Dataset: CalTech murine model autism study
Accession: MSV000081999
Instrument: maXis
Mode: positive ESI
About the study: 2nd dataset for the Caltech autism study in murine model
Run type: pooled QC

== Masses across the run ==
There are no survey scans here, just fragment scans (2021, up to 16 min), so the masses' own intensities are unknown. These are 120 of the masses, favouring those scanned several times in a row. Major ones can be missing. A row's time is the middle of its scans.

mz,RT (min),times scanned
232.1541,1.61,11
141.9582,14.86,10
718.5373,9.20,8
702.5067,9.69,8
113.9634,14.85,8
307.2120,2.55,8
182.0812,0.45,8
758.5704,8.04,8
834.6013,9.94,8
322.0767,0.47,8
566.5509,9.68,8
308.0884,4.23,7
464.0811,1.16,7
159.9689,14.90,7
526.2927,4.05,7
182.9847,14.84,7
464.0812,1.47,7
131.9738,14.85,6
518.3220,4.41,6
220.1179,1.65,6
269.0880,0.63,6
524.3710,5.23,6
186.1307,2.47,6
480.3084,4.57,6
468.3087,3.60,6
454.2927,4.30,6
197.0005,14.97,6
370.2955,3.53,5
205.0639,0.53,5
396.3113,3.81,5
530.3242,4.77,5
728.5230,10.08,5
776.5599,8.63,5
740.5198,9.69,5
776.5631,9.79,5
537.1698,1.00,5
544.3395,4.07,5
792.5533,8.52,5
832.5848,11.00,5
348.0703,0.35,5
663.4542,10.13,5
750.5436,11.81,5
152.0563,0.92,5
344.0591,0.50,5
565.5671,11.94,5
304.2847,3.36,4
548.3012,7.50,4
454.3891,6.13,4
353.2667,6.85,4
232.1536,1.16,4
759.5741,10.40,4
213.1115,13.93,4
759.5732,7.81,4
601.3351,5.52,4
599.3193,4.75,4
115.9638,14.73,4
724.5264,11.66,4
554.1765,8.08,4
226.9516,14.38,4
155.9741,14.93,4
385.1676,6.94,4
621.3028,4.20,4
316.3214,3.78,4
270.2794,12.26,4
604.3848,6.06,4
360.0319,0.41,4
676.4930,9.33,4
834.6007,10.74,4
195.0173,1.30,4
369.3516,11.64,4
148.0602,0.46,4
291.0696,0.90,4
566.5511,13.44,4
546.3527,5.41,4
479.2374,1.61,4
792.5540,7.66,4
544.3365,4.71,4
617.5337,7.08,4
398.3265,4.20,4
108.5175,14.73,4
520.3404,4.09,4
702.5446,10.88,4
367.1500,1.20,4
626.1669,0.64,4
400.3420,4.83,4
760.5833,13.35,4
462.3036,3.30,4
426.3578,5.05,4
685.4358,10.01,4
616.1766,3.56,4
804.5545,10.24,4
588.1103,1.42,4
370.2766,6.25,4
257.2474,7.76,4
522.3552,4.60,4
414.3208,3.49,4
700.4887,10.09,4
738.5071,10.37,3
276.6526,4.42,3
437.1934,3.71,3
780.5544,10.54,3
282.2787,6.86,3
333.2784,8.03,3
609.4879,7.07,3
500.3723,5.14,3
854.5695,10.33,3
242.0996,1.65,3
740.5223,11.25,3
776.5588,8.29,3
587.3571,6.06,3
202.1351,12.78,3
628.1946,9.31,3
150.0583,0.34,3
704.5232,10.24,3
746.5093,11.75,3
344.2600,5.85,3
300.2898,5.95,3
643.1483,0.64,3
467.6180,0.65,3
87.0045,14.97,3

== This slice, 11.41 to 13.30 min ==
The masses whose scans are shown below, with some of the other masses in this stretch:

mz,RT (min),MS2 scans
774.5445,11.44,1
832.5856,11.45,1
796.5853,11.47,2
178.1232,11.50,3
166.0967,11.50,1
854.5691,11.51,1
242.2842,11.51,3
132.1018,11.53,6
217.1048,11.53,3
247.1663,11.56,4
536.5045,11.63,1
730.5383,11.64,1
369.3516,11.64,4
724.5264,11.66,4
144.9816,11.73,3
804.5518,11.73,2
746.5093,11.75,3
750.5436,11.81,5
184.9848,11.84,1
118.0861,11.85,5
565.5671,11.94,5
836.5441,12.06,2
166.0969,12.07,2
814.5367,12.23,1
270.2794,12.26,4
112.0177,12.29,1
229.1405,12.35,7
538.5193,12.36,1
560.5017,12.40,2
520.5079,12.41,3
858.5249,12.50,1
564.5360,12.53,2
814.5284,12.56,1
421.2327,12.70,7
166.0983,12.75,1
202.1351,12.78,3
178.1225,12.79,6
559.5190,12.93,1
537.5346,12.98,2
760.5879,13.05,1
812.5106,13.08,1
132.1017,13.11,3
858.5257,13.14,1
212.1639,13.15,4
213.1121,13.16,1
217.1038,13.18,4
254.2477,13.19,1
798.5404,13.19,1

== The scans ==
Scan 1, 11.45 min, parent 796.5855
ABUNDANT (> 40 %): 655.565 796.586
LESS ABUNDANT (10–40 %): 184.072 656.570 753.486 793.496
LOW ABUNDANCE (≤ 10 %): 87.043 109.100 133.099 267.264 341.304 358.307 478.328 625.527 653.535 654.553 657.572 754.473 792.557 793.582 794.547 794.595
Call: Ion formula C45H83NO8P+; adduct and structure open. Likely class: Glycerophospholipids.
Peaks:
  m/z 796.586 C45H83NO8P+ precursor
  m/z 655.565 C43H75O4+
  m/z 478.328 C24H49NO6P+
  m/z 341.304 C21H41O3+
  m/z 184.072 C5H15NO4P+
  m/z 109.100 C8H13+

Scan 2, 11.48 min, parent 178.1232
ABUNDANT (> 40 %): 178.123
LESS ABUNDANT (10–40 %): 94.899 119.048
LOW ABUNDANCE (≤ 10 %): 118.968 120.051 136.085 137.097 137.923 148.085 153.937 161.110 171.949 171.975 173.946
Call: Ion formula C11H16NO+; adduct and structure open. This scan alone may not settle the call.

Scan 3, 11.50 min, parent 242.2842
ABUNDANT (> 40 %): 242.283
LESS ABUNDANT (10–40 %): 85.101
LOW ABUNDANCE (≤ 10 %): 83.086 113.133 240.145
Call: Ion formula C16H36N+; adduct and structure open.
Peaks:
  m/z 242.283 C16H36N+ precursor
  m/z 113.133 C8H17+
  m/z 85.101 C6H13+
  m/z 83.086 C6H11+

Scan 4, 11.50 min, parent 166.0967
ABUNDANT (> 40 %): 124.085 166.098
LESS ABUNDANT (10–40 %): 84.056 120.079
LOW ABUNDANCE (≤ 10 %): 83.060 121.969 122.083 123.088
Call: Best ion formula, uncertain: C8H12N3O+. This scan alone may not settle the call.

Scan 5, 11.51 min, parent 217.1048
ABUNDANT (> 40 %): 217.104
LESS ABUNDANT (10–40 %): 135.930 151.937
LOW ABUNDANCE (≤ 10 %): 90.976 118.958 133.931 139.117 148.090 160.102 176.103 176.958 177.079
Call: Reads as inorganic or metal-containing ion. This scan alone may not settle the call.

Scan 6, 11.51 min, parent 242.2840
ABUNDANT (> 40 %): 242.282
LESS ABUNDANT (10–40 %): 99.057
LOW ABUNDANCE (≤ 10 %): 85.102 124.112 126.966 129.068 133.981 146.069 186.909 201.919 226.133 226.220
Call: Ion formula C16H36N+; adduct and structure open.

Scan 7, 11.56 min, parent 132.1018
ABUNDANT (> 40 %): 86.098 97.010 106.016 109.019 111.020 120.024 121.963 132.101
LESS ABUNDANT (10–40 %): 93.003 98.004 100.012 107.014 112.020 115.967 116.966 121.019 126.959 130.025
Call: Ion formula C6H14NO2+; adduct and structure open. Much of the strong signal is not assigned to this ion.

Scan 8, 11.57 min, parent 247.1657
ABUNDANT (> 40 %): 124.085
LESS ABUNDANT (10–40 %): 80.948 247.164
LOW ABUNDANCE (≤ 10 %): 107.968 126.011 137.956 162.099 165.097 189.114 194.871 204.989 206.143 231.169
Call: Ion formula C12H19N6+; adduct and structure open. This scan alone may not settle the call. Much of the strong signal is not assigned to this ion.

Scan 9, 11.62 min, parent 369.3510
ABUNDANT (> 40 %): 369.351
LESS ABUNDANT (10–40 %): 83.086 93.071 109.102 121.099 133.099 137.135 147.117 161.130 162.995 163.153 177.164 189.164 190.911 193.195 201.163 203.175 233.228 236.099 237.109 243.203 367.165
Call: Ion formula C27H45+; adduct and structure open.

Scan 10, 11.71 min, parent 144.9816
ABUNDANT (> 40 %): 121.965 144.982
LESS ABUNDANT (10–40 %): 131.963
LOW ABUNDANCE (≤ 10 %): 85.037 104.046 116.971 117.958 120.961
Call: Best ion formula, uncertain: C2H7ClO3P+. This scan alone may not settle the call. Much of the strong signal is not assigned to this ion.

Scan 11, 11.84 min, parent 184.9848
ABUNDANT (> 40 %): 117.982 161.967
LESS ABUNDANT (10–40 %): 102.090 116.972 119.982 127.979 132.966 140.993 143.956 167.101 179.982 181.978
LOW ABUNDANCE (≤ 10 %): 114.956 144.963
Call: Reads as inorganic or metal-containing ion.

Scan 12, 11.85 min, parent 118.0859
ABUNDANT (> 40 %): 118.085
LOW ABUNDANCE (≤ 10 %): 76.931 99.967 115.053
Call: Best ion formula, uncertain: C5H12NO2+.

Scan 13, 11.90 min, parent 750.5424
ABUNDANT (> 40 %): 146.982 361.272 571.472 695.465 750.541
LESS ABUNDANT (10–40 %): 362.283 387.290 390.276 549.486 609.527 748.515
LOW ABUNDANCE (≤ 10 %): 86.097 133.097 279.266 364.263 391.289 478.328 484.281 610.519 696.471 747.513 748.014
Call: Best ion formula, uncertain: C43H77NO7P+.
Peaks:
  m/z 750.541 C43H77NO7P+ precursor
  m/z 610.519 C40H68NO3+
  m/z 571.472 C37H63O4+
  m/z 549.486 C35H65O4+
  m/z 484.281 C25H43NO6P+
  m/z 478.328 C24H49NO6P+
  m/z 390.276 C20H41NO4P+
  m/z 387.290 C25H39O3+
  m/z 364.263 C25H34NO+
  m/z 362.283 C26H36N+
  m/z 361.272 C23H37O3+
  m/z 86.097 C5H12N+

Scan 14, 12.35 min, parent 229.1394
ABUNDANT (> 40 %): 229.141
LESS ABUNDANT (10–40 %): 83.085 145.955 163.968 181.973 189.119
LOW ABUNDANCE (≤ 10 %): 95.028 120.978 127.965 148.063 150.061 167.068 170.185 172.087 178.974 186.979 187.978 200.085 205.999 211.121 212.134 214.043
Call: No confident formula. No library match.

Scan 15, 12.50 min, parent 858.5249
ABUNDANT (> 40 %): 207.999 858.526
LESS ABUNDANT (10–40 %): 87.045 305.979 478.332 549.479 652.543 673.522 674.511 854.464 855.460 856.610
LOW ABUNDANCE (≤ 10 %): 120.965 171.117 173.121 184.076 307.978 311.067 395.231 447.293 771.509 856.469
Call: Likely the lipid PS 40:6 (C46H78NO10P, [M+Na]+).
Peaks:
  m/z 858.526 C46H78NNaO10P+ precursor
  m/z 478.332 C31H44NO3+
  m/z 395.231 C20H37NaO4P+
  m/z 307.978 C6H8NNaO10P+
  m/z 184.076 C12H10NO+
  m/z 171.117 C13H15+
  m/z 87.045 C4H7O2+

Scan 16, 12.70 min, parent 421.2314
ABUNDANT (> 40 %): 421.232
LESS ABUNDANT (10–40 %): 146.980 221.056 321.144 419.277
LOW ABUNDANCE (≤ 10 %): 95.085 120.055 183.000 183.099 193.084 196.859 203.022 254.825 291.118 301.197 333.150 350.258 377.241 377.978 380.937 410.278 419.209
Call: Tentatively Tri(butoxyethyl)phosphate, CCCCOCCOP(=O)(OCCOCCCC)OCCOCCCC (C18H39O7P, [M+Na]+).

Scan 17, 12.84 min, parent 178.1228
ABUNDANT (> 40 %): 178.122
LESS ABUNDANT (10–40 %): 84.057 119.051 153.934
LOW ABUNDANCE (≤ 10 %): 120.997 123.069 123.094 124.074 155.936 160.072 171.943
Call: Ion formula C11H16NO+; adduct and structure open. This scan alone may not settle the call.

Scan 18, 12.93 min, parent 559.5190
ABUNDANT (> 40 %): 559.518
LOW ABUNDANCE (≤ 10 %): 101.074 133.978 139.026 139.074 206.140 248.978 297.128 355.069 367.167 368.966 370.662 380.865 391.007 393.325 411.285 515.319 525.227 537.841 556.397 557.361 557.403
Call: Ion formula C34H68N2NaO2+; adduct and structure open. This ion alone may not settle the call.

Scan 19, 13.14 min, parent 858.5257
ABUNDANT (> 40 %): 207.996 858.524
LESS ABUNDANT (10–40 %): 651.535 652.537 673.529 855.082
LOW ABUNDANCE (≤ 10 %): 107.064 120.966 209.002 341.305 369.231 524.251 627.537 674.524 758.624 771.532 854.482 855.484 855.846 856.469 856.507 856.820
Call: Best ion formula, uncertain: C46H78NNaO10P+.

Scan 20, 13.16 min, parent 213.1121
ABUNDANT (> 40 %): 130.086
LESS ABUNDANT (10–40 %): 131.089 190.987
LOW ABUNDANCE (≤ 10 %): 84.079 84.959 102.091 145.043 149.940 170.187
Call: Low-mass fragments fit 102.091 C5H12NO+. No confident formula. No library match.

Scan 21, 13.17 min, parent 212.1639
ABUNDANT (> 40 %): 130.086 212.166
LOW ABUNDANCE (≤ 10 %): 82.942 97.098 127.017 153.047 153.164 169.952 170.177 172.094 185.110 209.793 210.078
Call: Ion C12H22NO2+, likely [M+H]+ of C12H21NO2; structure open.
Peaks:
  m/z 212.166 C12H22NO2+ precursor
  m/z 153.164 C11H21+ loss of CHNO2
  m/z 130.086 C6H12NO2+ loss of C6H10

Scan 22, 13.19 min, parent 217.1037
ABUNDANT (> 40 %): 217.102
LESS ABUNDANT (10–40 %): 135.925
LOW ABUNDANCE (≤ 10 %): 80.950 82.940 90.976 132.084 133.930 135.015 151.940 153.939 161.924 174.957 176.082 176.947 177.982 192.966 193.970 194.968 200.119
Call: Reads as inorganic or metal-containing ion. This scan alone may not settle the call.

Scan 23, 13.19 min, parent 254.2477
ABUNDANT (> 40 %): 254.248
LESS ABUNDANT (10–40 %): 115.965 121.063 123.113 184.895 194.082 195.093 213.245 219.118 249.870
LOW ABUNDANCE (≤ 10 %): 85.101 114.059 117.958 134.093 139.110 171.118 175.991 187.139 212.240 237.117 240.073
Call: Best ion formula, uncertain: C16H32NO+. This scan alone may not settle the call.

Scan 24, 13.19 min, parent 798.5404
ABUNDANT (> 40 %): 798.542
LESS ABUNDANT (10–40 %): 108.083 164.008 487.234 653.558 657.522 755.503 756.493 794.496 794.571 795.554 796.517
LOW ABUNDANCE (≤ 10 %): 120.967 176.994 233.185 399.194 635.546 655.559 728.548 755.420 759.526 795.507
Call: Best ion formula, uncertain: C45H78NNaO7P+. This ion alone may not settle the call.

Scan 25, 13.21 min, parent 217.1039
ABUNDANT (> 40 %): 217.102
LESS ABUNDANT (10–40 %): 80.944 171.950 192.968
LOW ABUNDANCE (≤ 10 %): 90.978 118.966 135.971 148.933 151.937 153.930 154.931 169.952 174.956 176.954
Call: Reads as inorganic or metal-containing ion. This scan alone may not settle the call.

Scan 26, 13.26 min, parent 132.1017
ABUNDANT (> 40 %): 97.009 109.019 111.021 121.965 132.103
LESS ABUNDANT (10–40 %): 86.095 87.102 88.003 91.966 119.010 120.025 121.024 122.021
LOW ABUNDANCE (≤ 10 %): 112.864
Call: Best ion formula, uncertain: C6H14NO2+. Much of the strong signal is not assigned to this ion.

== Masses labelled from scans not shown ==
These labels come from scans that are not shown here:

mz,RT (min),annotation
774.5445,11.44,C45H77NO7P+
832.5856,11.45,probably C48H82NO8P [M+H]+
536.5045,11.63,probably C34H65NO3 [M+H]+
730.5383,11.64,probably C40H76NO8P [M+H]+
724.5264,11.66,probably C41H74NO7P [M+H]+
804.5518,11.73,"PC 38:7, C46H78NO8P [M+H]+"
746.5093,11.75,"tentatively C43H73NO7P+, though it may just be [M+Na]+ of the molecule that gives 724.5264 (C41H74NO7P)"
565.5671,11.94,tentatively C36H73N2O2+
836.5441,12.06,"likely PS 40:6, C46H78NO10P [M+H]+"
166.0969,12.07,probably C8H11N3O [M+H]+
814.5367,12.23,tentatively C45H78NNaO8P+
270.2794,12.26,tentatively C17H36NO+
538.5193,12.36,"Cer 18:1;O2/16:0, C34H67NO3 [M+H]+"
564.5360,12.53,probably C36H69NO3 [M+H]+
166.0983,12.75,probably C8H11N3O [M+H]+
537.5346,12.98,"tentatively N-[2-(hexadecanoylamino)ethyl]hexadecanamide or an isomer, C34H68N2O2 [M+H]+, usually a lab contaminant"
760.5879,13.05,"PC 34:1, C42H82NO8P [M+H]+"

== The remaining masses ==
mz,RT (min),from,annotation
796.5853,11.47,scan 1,C45H83NO8P+
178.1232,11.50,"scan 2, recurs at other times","probably C11H16NO+ (perhaps background, or a peak's tail)"
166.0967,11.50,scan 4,tentatively C8H12N3O+
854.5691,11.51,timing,probably [M+Na]+ of the molecule that gives 832.5856 (C48H82NO8P)
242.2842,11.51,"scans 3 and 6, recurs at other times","C16H36N+ (perhaps background, or a peak's tail)"
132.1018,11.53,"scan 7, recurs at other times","probably C6H14NO2+ (the spectrum may be mixed) (perhaps background, or a peak's tail)"
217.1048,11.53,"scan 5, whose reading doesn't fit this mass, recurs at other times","unknown (perhaps background, or a peak's tail)"
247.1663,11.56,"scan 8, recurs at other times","probably C12H19N6+ (the spectrum may be mixed) (perhaps background, or a peak's tail)"
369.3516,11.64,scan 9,probably C27H45+
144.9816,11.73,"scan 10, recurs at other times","tentatively C2H7ClO3P+ (the spectrum may be mixed) (perhaps background, or a peak's tail)"
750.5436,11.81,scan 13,tentatively C43H77NO7P+
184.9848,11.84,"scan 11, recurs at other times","probably an inorganic or metal-containing ion (perhaps background, or a peak's tail)"
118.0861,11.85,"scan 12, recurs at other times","tentatively C5H12NO2+ (perhaps background, or a peak's tail)"
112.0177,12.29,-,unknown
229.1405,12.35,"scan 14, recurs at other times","unknown (perhaps background, or a peak's tail)"
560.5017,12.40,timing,probably [M+Na]+ of the molecule that gives 538.5193 (Cer 18:1;O2/16:0)
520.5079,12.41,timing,probably [M+H-H2O]+ of the molecule that gives 538.5193 (Cer 18:1;O2/16:0)
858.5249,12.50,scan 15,"likely PS 40:6, C46H78NO10P [M+Na]+"
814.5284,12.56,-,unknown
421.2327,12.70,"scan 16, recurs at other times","tentatively Tri(butoxyethyl)phosphate, C18H39O7P [M+Na]+, usually a lab contaminant (perhaps background, or a peak's tail)"
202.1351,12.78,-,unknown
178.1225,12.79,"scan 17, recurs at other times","probably C11H16NO+ (perhaps background, or a peak's tail)"
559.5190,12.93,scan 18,probably C34H68N2NaO2+
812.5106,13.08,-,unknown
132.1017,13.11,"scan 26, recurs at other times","tentatively C6H14NO2+ (the spectrum may be mixed) (perhaps background, or a peak's tail)"
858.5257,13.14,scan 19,tentatively C46H78NNaO10P+
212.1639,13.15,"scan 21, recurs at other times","probably C12H21NO2 [M+H]+ (perhaps background, or a peak's tail)"
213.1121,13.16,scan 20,unknown
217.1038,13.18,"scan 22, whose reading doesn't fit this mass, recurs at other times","unknown (perhaps background, or a peak's tail)"
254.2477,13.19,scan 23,tentatively C16H32NO+
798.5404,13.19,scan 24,tentatively C45H78NNaO7P+

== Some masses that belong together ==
- At 11.45 min, 2 masses probably come from one molecule, C48H82NO8P: 832.5856 [M+H]+ and 854.5691 [M+Na]+.
- At 12.36 min, 3 masses probably come from one molecule, Cer 18:1;O2/16:0 (C34H67NO3): 538.5193 [M+H]+, 560.5017 [M+Na]+ and 520.5079 [M+H-H2O]+.